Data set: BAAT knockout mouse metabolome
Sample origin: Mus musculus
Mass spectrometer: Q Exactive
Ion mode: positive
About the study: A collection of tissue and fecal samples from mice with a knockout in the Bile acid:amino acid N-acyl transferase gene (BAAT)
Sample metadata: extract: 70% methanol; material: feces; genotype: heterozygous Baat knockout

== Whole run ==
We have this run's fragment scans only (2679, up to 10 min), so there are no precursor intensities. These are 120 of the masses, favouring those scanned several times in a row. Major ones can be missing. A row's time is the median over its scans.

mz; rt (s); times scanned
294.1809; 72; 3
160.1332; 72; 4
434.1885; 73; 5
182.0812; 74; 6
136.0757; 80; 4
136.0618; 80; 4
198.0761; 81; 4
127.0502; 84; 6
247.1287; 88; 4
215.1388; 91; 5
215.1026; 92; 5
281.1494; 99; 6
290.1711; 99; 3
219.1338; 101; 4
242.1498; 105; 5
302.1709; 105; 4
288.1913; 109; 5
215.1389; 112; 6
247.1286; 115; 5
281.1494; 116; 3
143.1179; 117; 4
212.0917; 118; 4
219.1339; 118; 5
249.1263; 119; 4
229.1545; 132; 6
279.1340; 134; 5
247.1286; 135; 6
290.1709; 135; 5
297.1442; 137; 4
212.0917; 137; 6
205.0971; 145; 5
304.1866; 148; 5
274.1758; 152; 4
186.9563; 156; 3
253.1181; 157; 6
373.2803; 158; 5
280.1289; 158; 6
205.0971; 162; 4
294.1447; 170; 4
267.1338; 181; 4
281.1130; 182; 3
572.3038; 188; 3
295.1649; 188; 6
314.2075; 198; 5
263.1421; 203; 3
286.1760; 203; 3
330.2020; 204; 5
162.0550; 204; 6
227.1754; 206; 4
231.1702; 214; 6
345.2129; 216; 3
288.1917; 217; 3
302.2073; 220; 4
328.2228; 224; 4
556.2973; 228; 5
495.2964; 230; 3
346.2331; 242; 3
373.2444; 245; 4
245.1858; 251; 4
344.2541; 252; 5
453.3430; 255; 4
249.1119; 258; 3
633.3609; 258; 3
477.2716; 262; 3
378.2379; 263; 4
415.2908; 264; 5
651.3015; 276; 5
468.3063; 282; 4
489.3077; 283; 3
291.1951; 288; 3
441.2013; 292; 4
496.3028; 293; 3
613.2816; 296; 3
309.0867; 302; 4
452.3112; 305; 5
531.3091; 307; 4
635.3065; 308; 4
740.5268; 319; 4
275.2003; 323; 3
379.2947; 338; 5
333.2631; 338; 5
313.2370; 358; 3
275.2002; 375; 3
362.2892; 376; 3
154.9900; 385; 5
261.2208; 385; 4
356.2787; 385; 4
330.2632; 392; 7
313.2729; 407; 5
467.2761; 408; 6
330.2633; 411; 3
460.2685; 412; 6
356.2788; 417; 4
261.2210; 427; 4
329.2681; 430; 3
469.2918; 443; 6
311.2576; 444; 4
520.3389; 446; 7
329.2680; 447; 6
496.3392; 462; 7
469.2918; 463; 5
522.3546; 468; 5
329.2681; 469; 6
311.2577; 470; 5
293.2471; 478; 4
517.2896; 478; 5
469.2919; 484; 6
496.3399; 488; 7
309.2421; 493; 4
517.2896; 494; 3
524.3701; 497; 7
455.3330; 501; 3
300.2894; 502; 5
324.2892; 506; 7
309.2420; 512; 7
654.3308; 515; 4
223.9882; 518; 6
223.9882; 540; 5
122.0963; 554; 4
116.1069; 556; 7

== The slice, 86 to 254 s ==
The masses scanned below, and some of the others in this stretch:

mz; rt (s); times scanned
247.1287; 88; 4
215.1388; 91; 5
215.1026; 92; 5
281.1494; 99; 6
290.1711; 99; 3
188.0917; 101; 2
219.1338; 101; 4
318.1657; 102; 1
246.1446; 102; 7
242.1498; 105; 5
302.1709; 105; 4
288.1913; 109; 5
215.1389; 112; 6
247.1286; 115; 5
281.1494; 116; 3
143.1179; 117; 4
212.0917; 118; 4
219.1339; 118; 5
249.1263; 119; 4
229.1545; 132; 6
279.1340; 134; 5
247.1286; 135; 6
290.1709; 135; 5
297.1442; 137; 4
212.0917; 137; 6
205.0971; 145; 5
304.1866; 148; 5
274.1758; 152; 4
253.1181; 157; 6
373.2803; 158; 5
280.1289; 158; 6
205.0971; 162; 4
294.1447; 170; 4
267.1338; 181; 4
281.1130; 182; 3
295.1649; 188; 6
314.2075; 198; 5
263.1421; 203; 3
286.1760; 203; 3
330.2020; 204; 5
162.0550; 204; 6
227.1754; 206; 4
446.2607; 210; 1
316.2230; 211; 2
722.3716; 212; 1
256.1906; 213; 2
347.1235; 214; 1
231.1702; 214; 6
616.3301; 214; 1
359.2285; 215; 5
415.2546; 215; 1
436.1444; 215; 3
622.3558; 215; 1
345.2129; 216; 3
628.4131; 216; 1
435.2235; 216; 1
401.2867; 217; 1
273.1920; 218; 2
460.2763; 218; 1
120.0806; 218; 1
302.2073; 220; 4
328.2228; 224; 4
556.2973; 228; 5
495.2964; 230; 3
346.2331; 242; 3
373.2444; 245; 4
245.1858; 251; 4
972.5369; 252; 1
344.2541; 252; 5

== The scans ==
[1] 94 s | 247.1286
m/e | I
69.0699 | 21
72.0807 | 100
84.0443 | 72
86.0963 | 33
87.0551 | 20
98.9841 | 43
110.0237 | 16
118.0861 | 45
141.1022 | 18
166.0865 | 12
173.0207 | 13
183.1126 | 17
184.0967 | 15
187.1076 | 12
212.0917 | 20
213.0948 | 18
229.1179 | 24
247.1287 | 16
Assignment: Ion C10H19N2O5+, likely [M+H]+ of C10H18N2O5; structure open. Class: Carboxylic acids and derivatives.
Assigned peaks: 247.1287: precursor; 229.1179: C10H17N2O4+ (loss of H2O); 212.0917: C10H14NO4+ (loss of H2O + NH3); 187.1076: C8H15N2O3+ (loss of C2H4O2); 184.0967: C9H14NO3+ (loss of CH5NO2); 183.1126: C9H15N2O2+ (loss of CH2O2 + H2O); 166.0865: C9H12NO2+; 141.1022: C7H13N2O+; 118.0861: C5H12NO2+; 110.0237: C5H4NO2+; 87.0551: C3H7N2O+; 86.0963: C5H12N+; 84.0443: C4H6NO+; 72.0807: C4H10N+; 69.0699: C5H9+
Ranked candidates for C10H18N2O5 [M+H]+: gamma-glutamylvaline, CC(C)C(NC(=O)CCC(N)C(=O)O)C(=O)O (0.18); 2-amino-5-[[(1S)-1-carboxybutyl]amino]-5-oxopentanoic acid, CCCC(NC(=O)CCC(N)C(=O)O)C(=O)O (0.09); H-glu-val-oh, CC(C)C(NC(=O)C(N)CCC(=O)O)C(=O)O (0.03); other (0.70)

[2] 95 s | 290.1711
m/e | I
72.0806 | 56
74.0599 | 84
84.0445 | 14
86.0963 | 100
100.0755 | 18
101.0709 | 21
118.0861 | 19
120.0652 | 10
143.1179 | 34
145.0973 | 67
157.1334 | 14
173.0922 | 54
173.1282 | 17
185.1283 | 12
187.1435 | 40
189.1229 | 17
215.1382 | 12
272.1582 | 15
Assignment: Ion C12H24N3O5+, likely [M+H]+ of C12H23N3O5; structure open.
Assigned peaks: 215.1382: C10H19N2O3+ (loss of C2H5NO2); 189.1229: C8H17N2O3+; 187.1435: C9H19N2O2+; 185.1283: C9H17N2O2+; 173.1282: C8H17N2O2+; 173.0922: C7H13N2O3+; 157.1334: C8H17N2O+; 145.0973: C6H13N2O2+; 143.1179: C7H15N2O+; 120.0652: C4H10NO3+; 118.0861: C5H12NO2+; 101.0709: C4H9N2O+; 100.0755: C5H10NO+; 86.0963: C5H12N+; 84.0445: C4H6NO+; 74.0599: C3H8NO+; 72.0806: C4H10N+
Ranked candidates for C12H23N3O5 [M+H]+: Gly-Ile-Thr, CCC(C)C(NC(=O)CN)C(=O)NC(C(=O)O)C(C)O (0.23); Gly-Leu-Thr, CC(C)CC(NC(=O)CN)C(=O)NC(C(=O)O)C(C)O (0.05); other (0.72)

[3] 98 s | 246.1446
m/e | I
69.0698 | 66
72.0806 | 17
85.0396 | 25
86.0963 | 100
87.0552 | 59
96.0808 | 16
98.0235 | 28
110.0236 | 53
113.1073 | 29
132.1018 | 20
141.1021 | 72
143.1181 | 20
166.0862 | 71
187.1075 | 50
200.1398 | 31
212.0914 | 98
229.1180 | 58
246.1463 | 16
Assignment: Level 3: related to the [M+H]+ ion of aspartylleucine, CC(C)CC(NC(=O)C(N)CC(=O)O)C(=O)O, with +HN -O (-0.9840 Da). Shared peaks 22, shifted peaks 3. Formula C10H19N3O4, [M+H]+. The link is tentative.
Assigned peaks: 246.1463: precursor; 229.1180: C10H17N2O4+ (loss of NH3); 200.1398: C9H18N3O2+ (loss of CH2O2); 187.1075: C8H15N2O3+ (loss of C2H5NO); 166.0862: C9H12NO2+; 143.1181: C7H15N2O+; 141.1021: C7H13N2O+; 132.1018: C6H14NO2+; 113.1073: C6H13N2+; 110.0236: C5H4NO2+; 98.0235: C4H4NO2+; 87.0552: C3H7N2O+; 86.0963: C5H12N+; 85.0396: C3H5N2O+; 72.0806: C4H10N+; 69.0698: C5H9+

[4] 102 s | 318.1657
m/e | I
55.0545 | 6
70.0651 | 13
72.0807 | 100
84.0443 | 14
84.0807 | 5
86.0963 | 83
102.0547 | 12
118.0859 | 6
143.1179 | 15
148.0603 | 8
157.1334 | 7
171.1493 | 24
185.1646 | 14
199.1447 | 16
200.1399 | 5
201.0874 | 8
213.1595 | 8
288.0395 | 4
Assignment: Ion C13H24N3O6+, likely [M+H]+ of C13H23N3O6; structure open.
Assigned peaks: 213.1595: C11H21N2O2+; 201.0874: C8H13N2O4+; 200.1399: C9H18N3O2+; 199.1447: C10H19N2O2+; 185.1646: C10H21N2O+; 171.1493: C9H19N2O+; 157.1334: C8H17N2O+; 148.0603: C5H10NO4+; 143.1179: C7H15N2O+; 118.0859: C5H12NO2+; 102.0547: C4H8NO2+; 86.0963: C5H12N+; 84.0807: C5H10N+; 84.0443: C4H6NO+; 72.0807: C4H10N+; 70.0651: C4H8N+; 55.0545: C4H7+
Ranked candidates for C13H23N3O6 [M+H]+: Ala-Val-Glu, CC(N)C(=O)NC(C(=O)NC(CCC(=O)O)C(=O)O)C(C)C (0.09); Val-Ala-Glu, CC(NC(=O)C(N)C(C)C)C(=O)NC(CCC(=O)O)C(=O)O (0.07); Gly-Ile-Glu, CCC(C)C(NC(=O)CN)C(=O)NC(CCC(=O)O)C(=O)O (0.03); other (0.81)

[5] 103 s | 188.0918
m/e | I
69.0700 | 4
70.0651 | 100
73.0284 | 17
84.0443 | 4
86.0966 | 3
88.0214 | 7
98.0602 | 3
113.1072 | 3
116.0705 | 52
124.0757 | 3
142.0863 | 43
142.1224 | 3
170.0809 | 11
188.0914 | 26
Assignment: Ion C8H14NO4+, likely [M+H]+ of C8H13NO4; structure open. Class: Carboxylic acids and derivatives.
Assigned peaks: 188.0914: precursor; 170.0809: C8H12NO3+ (loss of H2O); 142.0863: C7H12NO2+ (loss of CH2O2); 116.0705: C5H10NO2+ (loss of C3H4O2); 84.0443: C4H6NO+; 73.0284: C3H5O2+; 70.0651: C4H8N+
Ranked candidates for C8H13NO4 [M+H]+: 3-hydroxypropionyl proline, O=C(O)C1CCCN1C(=O)CCO (in silico) (0.12); other (0.88)

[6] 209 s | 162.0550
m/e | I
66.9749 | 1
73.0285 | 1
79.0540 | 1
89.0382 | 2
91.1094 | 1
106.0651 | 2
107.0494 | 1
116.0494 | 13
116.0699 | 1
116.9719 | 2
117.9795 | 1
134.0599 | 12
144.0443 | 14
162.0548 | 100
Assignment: Ion C9H8NO2+, likely [M+H]+ of C9H7NO2; structure open.
Assigned peaks: 162.0548: precursor; 144.0443: C9H6NO+ (loss of H2O); 134.0599: C8H8NO+ (loss of CO); 116.0494: C8H6N+ (loss of CH2O2); 107.0494: C7H7O+ (loss of C2HNO); 106.0651: C7H8N+ (loss of C2O2); 89.0382: C7H5+ (loss of C2H3NO2); 79.0540: C6H7+ (loss of C3HNO2)
Ranked candidates for C9H7NO2 [M+H]+: Quinoline-4,8-diol, Oc1ccnc2c(O)cccc12 (0.06); quinoline-2,6-diol, Oc1ccc2nc(O)ccc2c1 (0.05); 1,5-isoquinolinediol, O=c1[nH]ccc2c(O)cccc12 (0.04); 4,6-Dihydroxyquinoline, O=c1cc[nH]c2ccc(O)cc12 (0.04); other (0.81)

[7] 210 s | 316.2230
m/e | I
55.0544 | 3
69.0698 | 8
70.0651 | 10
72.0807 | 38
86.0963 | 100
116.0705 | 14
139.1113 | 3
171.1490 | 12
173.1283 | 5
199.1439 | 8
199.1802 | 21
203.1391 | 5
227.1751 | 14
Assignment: Ion C15H30N3O4+, likely [M+H]+ of C15H29N3O4; structure open. Class: Polypeptides.
Assigned peaks: 227.1751: C12H23N2O2+ (loss of C3H7NO2); 203.1391: C9H19N2O3+; 199.1802: C11H23N2O+; 199.1439: C10H19N2O2+; 173.1283: C8H17N2O2+; 171.1490: C9H19N2O+; 116.0705: C5H10NO2+; 86.0963: C5H12N+; 72.0807: C4H10N+; 70.0651: C4H8N+; 69.0698: C5H9+

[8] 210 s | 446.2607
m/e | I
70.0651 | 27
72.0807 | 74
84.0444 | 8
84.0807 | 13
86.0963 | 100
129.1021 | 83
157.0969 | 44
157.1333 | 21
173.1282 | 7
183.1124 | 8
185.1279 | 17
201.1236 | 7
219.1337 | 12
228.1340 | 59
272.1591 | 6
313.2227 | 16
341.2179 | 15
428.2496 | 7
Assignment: Ion C19H36N5O7+, likely [M+H]+ of C19H35N5O7; structure open.
Assigned peaks: 428.2496: C19H34N5O6+ (loss of H2O); 341.2179: C16H29N4O4+; 313.2227: C15H29N4O3+; 228.1340: C10H18N3O3+; 219.1337: C9H19N2O4+; 201.1236: C9H17N2O3+; 185.1279: C9H17N2O2+; 183.1124: C9H15N2O2+; 173.1282: C8H17N2O2+; 157.1333: C8H17N2O+; 157.0969: C7H13N2O2+; 129.1021: C6H13N2O+; 86.0963: C5H12N+; 84.0807: C5H10N+; 84.0444: C4H6NO+; 72.0807: C4H10N+; 70.0651: C4H8N+

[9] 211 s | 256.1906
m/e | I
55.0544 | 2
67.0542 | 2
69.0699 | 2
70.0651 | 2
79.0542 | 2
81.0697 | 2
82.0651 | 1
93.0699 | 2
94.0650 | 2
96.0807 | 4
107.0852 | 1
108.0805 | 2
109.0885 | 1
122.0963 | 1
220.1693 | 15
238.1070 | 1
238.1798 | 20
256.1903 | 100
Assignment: Composition C14H26NO3+; not identified further.
Assigned peaks: 256.1903: precursor; 238.1798: C14H24NO2+ (loss of H2O); 220.1693: C14H22NO+ (loss of 2 H2O); 122.0963: C8H12N+; 108.0805: C7H10N+; 107.0852: C8H11+; 96.0807: C6H10N+; 94.0650: C6H8N+; 93.0699: C7H9+; 82.0651: C5H8N+; 81.0697: C6H9+; 79.0542: C6H7+; 70.0651: C4H8N+; 69.0699: C5H9+; 67.0542: C5H7+; 55.0544: C4H7+

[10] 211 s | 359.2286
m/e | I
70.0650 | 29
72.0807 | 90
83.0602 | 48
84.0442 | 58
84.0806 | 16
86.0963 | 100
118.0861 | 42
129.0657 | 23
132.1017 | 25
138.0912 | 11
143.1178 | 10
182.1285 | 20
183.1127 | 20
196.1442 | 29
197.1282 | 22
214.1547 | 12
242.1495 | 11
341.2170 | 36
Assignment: Ion C16H31N4O5+, likely [M+H]+ of C16H30N4O5; structure open.
Assigned peaks: 341.2170: C16H29N4O4+ (loss of H2O); 242.1495: C11H20N3O3+; 214.1547: C10H20N3O2+; 197.1282: C10H17N2O2+; 196.1442: C10H18N3O+; 183.1127: C9H15N2O2+; 182.1285: C9H16N3O+; 143.1178: C7H15N2O+; 138.0912: C8H12NO+; 132.1017: C6H14NO2+; 129.0657: C5H9N2O2+; 118.0861: C5H12NO2+; 86.0963: C5H12N+; 84.0806: C5H10N+; 84.0442: C4H6NO+; 83.0602: C4H7N2+; 72.0807: C4H10N+; 70.0650: C4H8N+
Ranked candidates for C16H30N4O5 [M+H]+: Gln-Leu-Val, CC(C)CC(NC(=O)C(N)CCC(N)=O)C(=O)NC(C(=O)O)C(C)C (0.12); Gln-Ile-Val, CCC(C)C(NC(=O)C(N)CCC(N)=O)C(=O)NC(C(=O)O)C(C)C (0.08); other (0.80)

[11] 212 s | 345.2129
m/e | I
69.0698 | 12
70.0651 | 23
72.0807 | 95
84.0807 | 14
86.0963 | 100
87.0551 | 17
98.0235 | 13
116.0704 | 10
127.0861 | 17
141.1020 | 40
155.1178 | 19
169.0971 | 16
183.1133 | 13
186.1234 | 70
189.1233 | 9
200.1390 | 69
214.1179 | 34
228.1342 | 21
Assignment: Ion C15H29N4O5+, likely [M+H]+ of C15H28N4O5; structure open.
Assigned peaks: 228.1342: C10H18N3O3+; 214.1179: C9H16N3O3+; 200.1390: C9H18N3O2+; 189.1233: C8H17N2O3+; 186.1234: C8H16N3O2+; 183.1133: C9H15N2O2+; 169.0971: C8H13N2O2+; 155.1178: C8H15N2O+; 141.1020: C7H13N2O+; 127.0861: C6H11N2O+; 116.0704: C5H10NO2+; 98.0235: C4H4NO2+; 87.0551: C3H7N2O+; 86.0963: C5H12N+; 84.0807: C5H10N+; 72.0807: C4H10N+; 70.0651: C4H8N+; 69.0698: C5H9+
Ranked candidates for C15H28N4O5 [M+H]+: Asn-Val-Ile, CCC(C)C(NC(=O)C(NC(=O)C(N)CC(N)=O)C(C)C)C(=O)O (0.11); Asn-Val-Leu, CC(C)CC(NC(=O)C(NC(=O)C(N)CC(N)=O)C(C)C)C(=O)O (0.05); other (0.84)

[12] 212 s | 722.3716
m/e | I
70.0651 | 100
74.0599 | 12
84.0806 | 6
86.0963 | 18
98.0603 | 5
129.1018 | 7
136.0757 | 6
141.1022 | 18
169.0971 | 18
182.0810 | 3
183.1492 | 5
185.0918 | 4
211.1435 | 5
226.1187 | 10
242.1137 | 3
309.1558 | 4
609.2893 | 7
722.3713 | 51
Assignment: Ion C33H52N7O11+, likely [M+H]+ of C33H51N7O11; structure open.
Assigned peaks: 722.3713: precursor; 309.1558: C14H21N4O4+; 226.1187: C10H16N3O3+; 211.1435: C11H19N2O2+; 183.1492: C10H19N2O+; 169.0971: C8H13N2O2+; 141.1022: C7H13N2O+; 136.0757: C8H10NO+; 129.1018: C6H13N2O+; 98.0603: C5H8NO+; 86.0963: C5H12N+; 84.0806: C5H10N+; 74.0599: C3H8NO+; 70.0651: C4H8N+
Ranked candidates for C33H51N7O11 [M+H]+: CC(C)CC(N)C(=O)N1CCCC1C(=O)NC(C)C(=O)NCC(=O)NC(C(=O)NC(C(=O)NC(Cc1ccc(O)cc1)C(=O)O)C(C)O)C(C)O (in silico) (0.16); other (0.84)

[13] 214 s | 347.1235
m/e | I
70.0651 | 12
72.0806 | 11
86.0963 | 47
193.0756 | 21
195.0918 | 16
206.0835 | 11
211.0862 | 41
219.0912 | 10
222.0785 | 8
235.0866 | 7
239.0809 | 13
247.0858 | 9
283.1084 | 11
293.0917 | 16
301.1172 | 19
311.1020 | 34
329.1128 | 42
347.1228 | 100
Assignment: Ion C17H19N2O6+, likely [M+H]+ of C17H18N2O6; structure open.
Assigned peaks: 347.1228: precursor; 329.1128: C17H17N2O5+ (loss of H2O); 311.1020: C17H15N2O4+ (loss of 2 H2O); 301.1172: C16H17N2O4+ (loss of CH2O2); 293.0917: C17H13N2O3+ (loss of 3 H2O); 283.1084: C16H15N2O3+ (loss of CH2O2 + H2O); 247.0858: C16H11N2O+; 239.0809: C14H11N2O2+; 235.0866: C15H11N2O+; 222.0785: C14H10N2O+•; 219.0912: C15H11N2+; 211.0862: C13H11N2O+; 206.0835: C14H10N2+•; 195.0918: C13H11N2+; 193.0756: C13H9N2+; 86.0963: C5H12N+; 72.0806: C4H10N+; 70.0651: C4H8N+
Ranked candidates for C17H18N2O6 [M+H]+: O=C(O)c1cc2c([nH]c3ccccc32)c(C(O)CC(O)C(O)CO)n1 (in silico) (0.18); other (0.82)

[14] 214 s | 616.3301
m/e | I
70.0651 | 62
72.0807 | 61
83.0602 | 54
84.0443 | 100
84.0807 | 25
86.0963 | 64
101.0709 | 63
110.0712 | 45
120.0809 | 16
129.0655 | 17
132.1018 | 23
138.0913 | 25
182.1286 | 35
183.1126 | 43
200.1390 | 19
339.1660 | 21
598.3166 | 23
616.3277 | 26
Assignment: Ion C26H46N7O10+, likely [M+H]+ of C26H45N7O10; structure open. Class: Carboxylic acids and derivatives.
Assigned peaks: 616.3277: precursor; 598.3166: C26H44N7O9+ (loss of H2O); 339.1660: C15H23N4O5+; 200.1390: C9H18N3O2+; 183.1126: C9H15N2O2+; 182.1286: C9H16N3O+; 138.0913: C8H12NO+; 132.1018: C6H14NO2+; 129.0655: C5H9N2O2+; 120.0809: C8H10N+; 110.0712: C5H8N3+; 101.0709: C4H9N2O+; 86.0963: C5H12N+; 84.0807: C5H10N+; 84.0443: C4H6NO+; 83.0602: C4H7N2+; 72.0807: C4H10N+; 70.0651: C4H8N+

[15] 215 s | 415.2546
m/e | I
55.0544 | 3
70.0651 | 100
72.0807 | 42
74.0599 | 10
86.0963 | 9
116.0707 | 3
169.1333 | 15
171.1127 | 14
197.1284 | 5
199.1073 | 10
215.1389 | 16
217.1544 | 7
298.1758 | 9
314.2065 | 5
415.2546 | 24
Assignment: Ion C19H35N4O6+, likely [M+H]+ of C19H34N4O6; structure open. Class: Polypeptides.
Assigned peaks: 415.2546: precursor; 314.2065: C15H28N3O4+; 298.1758: C14H24N3O4+; 217.1544: C10H21N2O3+; 215.1389: C10H19N2O3+; 199.1073: C9H15N2O3+; 197.1284: C10H17N2O2+; 171.1127: C8H15N2O2+; 169.1333: C9H17N2O+; 86.0963: C5H12N+; 74.0599: C3H8NO+; 72.0807: C4H10N+; 70.0651: C4H8N+
Ranked candidates for C19H34N4O6 [M+H]+: CC(C)C(NC(=O)C(NC(=O)C1CCCN1C(=O)C(N)C(C)O)C(C)C)C(=O)O (in silico) (0.21); other (0.79)

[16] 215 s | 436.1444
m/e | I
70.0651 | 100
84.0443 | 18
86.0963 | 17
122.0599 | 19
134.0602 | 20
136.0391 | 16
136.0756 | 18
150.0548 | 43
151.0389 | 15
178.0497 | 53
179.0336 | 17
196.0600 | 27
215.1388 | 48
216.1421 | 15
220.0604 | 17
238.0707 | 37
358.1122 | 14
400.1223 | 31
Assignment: Ion C17H26NO12+, likely [M+H]+ of C17H25NO12; structure open.
Assigned peaks: 400.1223: C17H22NO10+ (loss of 2 H2O); 358.1122: C15H20NO9+ (loss of C2H6O3); 238.0707: C11H12NO5+; 220.0604: C11H10NO4+; 196.0600: C9H10NO4+; 179.0336: C9H7O4+; 178.0497: C9H8NO3+; 151.0389: C8H7O3+; 150.0548: C8H8NO2+; 136.0756: C8H10NO+; 136.0391: C7H6NO2+; 134.0602: C8H8NO+; 122.0599: C7H8NO+; 86.0963: C5H12N+; 84.0443: C4H6NO+; 70.0651: C4H8N+
Ranked candidates for C17H25NO12 [M+H]+: CC(=O)NC1C(O)CC(O)(C(=O)O)OC1C(OC(C)=O)C(COC(C)=O)OC(C)=O (0.44); CC(=O)NC1C(OC(C)=O)CC(O)(C(=O)O)OC1C(OC(C)=O)C(O)COC(C)=O (0.12); CC(=O)NC1C(OC(C)=O)CC(O)(C(=O)O)OC1C(O)C(COC(C)=O)OC(C)=O (0.10); other (0.34)

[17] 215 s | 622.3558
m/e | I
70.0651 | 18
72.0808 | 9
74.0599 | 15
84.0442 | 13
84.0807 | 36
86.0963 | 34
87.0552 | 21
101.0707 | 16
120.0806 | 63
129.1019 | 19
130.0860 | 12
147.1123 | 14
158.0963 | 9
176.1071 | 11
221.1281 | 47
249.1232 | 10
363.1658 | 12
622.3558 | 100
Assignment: Ion C29H48N7O8+, likely [M+H]+ of C29H47N7O8; structure open. Class: Carboxylic acids and derivatives.
Assigned peaks: 622.3558: precursor; 363.1658: C17H23N4O5+; 249.1232: C13H17N2O3+; 221.1281: C12H17N2O2+; 176.1071: C11H14NO+; 158.0963: C11H12N+; 147.1123: C6H15N2O2+; 130.0860: C6H12NO2+; 129.1019: C6H13N2O+; 120.0806: C8H10N+; 101.0707: C4H9N2O+; 87.0552: C3H7N2O+; 86.0963: C5H12N+; 84.0807: C5H10N+; 84.0442: C4H6NO+; 74.0599: C3H8NO+; 72.0808: C4H10N+; 70.0651: C4H8N+
Ranked candidates for C29H47N7O8 [M+H]+: CC(C)CC(NC(=O)C(CC(N)=O)NC(=O)C(Cc1ccccc1)NC(=O)C(N)C(C)O)C(=O)NC(CCCCN)C(=O)O (in silico) (0.08); CCC(C)C(NC(=O)C(CC(N)=O)NC(=O)C(Cc1ccccc1)NC(=O)C(N)C(C)O)C(=O)NC(CCCCN)C(=O)O (in silico) (0.04); other (0.88)

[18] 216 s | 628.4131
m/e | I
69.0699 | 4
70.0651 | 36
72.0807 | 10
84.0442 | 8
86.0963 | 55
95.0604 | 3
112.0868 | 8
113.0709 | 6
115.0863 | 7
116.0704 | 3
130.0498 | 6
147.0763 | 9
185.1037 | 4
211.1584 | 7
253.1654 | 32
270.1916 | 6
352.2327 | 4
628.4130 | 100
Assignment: Ion C28H54N9O7+, likely [M+H]+ of C28H53N9O7; structure open.
Assigned peaks: 628.4130: precursor; 270.1916: C12H24N5O2+; 253.1654: C12H21N4O2+; 185.1037: C7H13N4O2+; 147.0763: C5H11N2O3+; 130.0498: C5H8NO3+; 116.0704: C5H10NO2+; 115.0863: C5H11N2O+; 113.0709: C5H9N2O+; 112.0868: C5H10N3+; 95.0604: C5H7N2+; 86.0963: C5H12N+; 84.0442: C4H6NO+; 72.0807: C4H10N+; 70.0651: C4H8N+; 69.0699: C5H9+
Ranked candidates for C28H53N9O7 [M+H]+: CCC(C)C(N)C(=O)NC(CCCNC(=N)N)C(=O)NC(C(=O)NC(C(=O)NC(CCC(N)=O)C(=O)O)C(C)CC)C(C)C (in silico) (0.09); CCC(C)C(NC(=O)C(NC(=O)C(CCCN=C(N)N)NC(=O)C(N)CC(C)C)C(C)C)C(=O)NC(CCC(N)=O)C(=O)O (0.04); other (0.87)

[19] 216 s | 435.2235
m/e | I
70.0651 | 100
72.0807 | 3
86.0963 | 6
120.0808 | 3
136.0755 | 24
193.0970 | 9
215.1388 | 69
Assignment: Ion C21H31N4O6+, likely [M+H]+ of C21H30N4O6; structure open. Class: Polypeptides.
Assigned peaks: 215.1388: C10H19N2O3+; 193.0970: C10H13N2O2+; 136.0755: C8H10NO+; 86.0963: C5H12N+; 70.0651: C4H8N+
Ranked candidates for C21H30N4O6 [M+H]+: CC(C)C(NC(=O)C1CCCN1C(=O)C(Cc1ccc(O)cc1)NC(=O)CN)C(=O)O (in silico) (0.21); other (0.79)

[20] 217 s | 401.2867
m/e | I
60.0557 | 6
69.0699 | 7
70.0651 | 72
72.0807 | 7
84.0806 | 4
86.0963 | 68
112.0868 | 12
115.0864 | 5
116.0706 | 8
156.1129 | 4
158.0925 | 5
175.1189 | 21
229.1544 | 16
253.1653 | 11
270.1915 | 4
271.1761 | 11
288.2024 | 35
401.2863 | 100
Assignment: [M+H]+ of C18H36N6O4: isoleucylleucylarginine, CCC(C)C(N)C(=O)NC(CC(C)C)C(=O)NC(CCCN=C(N)N)C(=O)O, or an isomer much like it. Class: Polypeptides.
Assigned peaks: 401.2863: precursor; 288.2024: C12H26N5O3+; 271.1761: C12H23N4O3+; 270.1915: C12H24N5O2+; 253.1653: C12H21N4O2+; 229.1544: C11H21N2O3+; 175.1189: C6H15N4O2+; 158.0925: C6H12N3O2+; 156.1129: C7H14N3O+; 116.0706: C5H10NO2+; 115.0864: C5H11N2O+; 112.0868: C5H10N3+; 86.0963: C5H12N+; 84.0806: C5H10N+; 72.0807: C4H10N+; 70.0651: C4H8N+; 69.0699: C5H9+

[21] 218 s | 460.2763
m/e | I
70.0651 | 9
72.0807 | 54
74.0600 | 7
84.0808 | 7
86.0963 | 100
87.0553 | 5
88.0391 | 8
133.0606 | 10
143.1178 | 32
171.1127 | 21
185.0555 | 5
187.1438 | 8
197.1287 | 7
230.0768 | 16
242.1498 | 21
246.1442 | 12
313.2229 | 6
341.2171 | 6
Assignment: Ion C20H38N5O7+, likely [M+H]+ of C20H37N5O7; structure open.
Assigned peaks: 341.2171: C16H29N4O4+; 313.2229: C15H29N4O3+; 246.1442: C10H20N3O4+; 242.1498: C11H20N3O3+; 230.0768: C8H12N3O5+; 197.1287: C10H17N2O2+; 187.1438: C9H19N2O2+; 185.0555: C7H9N2O4+; 171.1127: C8H15N2O2+; 143.1178: C7H15N2O+; 133.0606: C4H9N2O3+; 88.0391: C3H6NO2+; 87.0553: C3H7N2O+; 86.0963: C5H12N+; 84.0808: C5H10N+; 74.0600: C3H8NO+; 72.0807: C4H10N+; 70.0651: C4H8N+

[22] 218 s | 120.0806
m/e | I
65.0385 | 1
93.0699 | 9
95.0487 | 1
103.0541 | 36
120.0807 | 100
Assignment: Composition C8H10N+; not identified further. May be an in-source fragment.
Assigned peaks: 120.0807: precursor; 103.0541: C8H7+ (loss of NH3); 93.0699: C7H9+ (loss of HCN)

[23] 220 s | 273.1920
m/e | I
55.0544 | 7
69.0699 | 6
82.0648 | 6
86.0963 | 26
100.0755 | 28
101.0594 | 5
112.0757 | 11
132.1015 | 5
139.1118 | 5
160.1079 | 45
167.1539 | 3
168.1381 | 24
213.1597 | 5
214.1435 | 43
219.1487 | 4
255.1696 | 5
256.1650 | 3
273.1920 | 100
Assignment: Ion C12H25N4O3+, likely [M+H]+ of C12H24N4O3; structure open. Class: Carboxylic acids and derivatives.
Assigned peaks: 273.1920: precursor; 256.1650: C12H22N3O3+ (loss of NH3); 214.1435: C11H20NO3+ (loss of CH5N3); 213.1597: C11H21N2O2+ (loss of CH4N2O); 168.1381: C10H18NO+; 167.1539: C10H19N2+; 160.1079: C6H14N3O2+; 139.1118: C9H15O+; 132.1015: C6H14NO2+; 112.0757: C6H10NO+; 101.0594: C5H9O2+; 100.0755: C5H10NO+; 86.0963: C5H12N+; 82.0648: C5H8N+; 69.0699: C5H9+; 55.0544: C4H7+
Ranked candidates for C12H24N4O3 [M+H]+: CCC(C)C(NC(=O)CCCCNC(=N)N)C(=O)O (in silico) (0.14); CC(C)CC(NC(=O)CCCCNC(=N)N)C(=O)O (in silico) (0.05); other (0.81)

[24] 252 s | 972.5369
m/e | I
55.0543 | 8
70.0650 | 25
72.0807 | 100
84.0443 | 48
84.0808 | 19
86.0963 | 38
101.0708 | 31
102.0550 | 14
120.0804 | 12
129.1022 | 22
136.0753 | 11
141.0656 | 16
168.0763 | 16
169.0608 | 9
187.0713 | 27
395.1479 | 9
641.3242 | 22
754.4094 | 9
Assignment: By mass alone: 169.0608 C7H9N2O3+, 168.0763 C7H10N3O2+, 141.0656 C6H9N2O2+, 136.0753 C8H10NO+, 129.1022 C6H13N2O+, 120.0804 C8H10N+, 102.0550 C4H8NO2+, 101.0708 C4H9N2O+, 86.0963 C5H12N+, 84.0808 C5H10N+, 84.0443 C4H6NO+, 72.0807 C4H10N+, 70.0650 C4H8N+, 55.0543 C4H7+. Often a marker: 86.0963 (leucine or isoleucine immonium), 84.0808 (lysine or pipecolate immonium), 84.0443 (glutamate or glutamine fragment); isomers are possible.

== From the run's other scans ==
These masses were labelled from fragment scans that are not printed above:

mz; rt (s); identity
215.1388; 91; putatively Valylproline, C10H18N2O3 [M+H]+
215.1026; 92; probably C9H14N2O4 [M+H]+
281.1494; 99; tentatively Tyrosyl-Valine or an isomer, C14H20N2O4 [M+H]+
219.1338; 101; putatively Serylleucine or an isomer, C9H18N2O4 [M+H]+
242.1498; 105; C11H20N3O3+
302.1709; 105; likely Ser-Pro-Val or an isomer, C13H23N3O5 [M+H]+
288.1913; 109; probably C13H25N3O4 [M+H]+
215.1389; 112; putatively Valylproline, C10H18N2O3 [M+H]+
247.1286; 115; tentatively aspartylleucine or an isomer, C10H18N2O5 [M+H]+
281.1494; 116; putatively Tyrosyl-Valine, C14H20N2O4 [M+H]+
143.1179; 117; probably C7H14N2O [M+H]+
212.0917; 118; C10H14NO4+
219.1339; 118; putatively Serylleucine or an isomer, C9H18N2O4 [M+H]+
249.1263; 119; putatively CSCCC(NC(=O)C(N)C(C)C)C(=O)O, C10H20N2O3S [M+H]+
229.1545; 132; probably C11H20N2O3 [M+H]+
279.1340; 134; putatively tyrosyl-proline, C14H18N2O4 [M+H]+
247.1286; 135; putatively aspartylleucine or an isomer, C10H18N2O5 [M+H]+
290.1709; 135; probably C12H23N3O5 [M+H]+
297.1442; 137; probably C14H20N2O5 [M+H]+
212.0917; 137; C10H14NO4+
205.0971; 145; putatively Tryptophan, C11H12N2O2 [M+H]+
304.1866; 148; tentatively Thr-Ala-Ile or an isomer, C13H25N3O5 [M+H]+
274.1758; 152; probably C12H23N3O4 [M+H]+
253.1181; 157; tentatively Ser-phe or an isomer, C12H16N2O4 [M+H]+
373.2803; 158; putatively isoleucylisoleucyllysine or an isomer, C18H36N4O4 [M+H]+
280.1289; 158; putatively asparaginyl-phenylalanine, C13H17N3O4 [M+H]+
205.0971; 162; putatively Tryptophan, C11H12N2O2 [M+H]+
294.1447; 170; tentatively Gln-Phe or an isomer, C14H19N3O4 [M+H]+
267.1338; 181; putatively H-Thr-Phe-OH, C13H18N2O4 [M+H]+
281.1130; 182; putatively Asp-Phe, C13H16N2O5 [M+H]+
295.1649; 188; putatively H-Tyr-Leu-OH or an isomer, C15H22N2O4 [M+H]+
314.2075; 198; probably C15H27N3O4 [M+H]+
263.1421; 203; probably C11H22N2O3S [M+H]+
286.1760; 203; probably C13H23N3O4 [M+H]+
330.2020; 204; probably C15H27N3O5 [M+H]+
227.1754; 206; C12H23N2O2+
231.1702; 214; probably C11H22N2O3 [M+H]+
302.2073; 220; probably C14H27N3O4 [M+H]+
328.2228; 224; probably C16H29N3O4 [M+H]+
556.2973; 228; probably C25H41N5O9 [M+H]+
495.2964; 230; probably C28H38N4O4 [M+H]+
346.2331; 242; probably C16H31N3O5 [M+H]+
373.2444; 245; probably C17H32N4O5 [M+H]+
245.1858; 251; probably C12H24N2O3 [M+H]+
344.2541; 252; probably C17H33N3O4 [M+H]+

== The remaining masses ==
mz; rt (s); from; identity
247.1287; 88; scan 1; probably C10H18N2O5 [M+H]+
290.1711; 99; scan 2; probably C12H23N3O5 [M+H]+
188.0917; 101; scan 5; probably C8H13NO4 [M+H]+
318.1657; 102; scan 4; probably C13H23N3O6 [M+H]+
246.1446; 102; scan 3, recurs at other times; probably C10H19N3O4 [M+H]+ (perhaps background, or a peak's tail)
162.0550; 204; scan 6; probably C9H7NO2 [M+H]+
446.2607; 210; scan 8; probably C19H35N5O7 [M+H]+
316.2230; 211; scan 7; probably C15H29N3O4 [M+H]+
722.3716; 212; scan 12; probably C33H51N7O11 [M+H]+
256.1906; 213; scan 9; C14H26NO3+
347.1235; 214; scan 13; probably C17H18N2O6 [M+H]+
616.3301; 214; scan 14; probably C26H45N7O10 [M+H]+
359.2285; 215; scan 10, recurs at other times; probably C16H30N4O5 [M+H]+ (perhaps background, or a peak's tail)
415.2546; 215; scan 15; probably C19H34N4O6 [M+H]+
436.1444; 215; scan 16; probably C17H25NO12 [M+H]+
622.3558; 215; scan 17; probably C29H47N7O8 [M+H]+
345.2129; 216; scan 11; probably C15H28N4O5 [M+H]+
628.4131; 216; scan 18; probably C28H53N9O7 [M+H]+
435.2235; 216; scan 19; probably C21H30N4O6 [M+H]+
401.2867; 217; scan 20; isoleucylleucylarginine or an isomer, C18H36N6O4 [M+H]+
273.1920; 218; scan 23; probably C12H24N4O3 [M+H]+
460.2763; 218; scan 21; probably C20H37N5O7 [M+H]+
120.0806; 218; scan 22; C8H10N+
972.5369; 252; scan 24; no label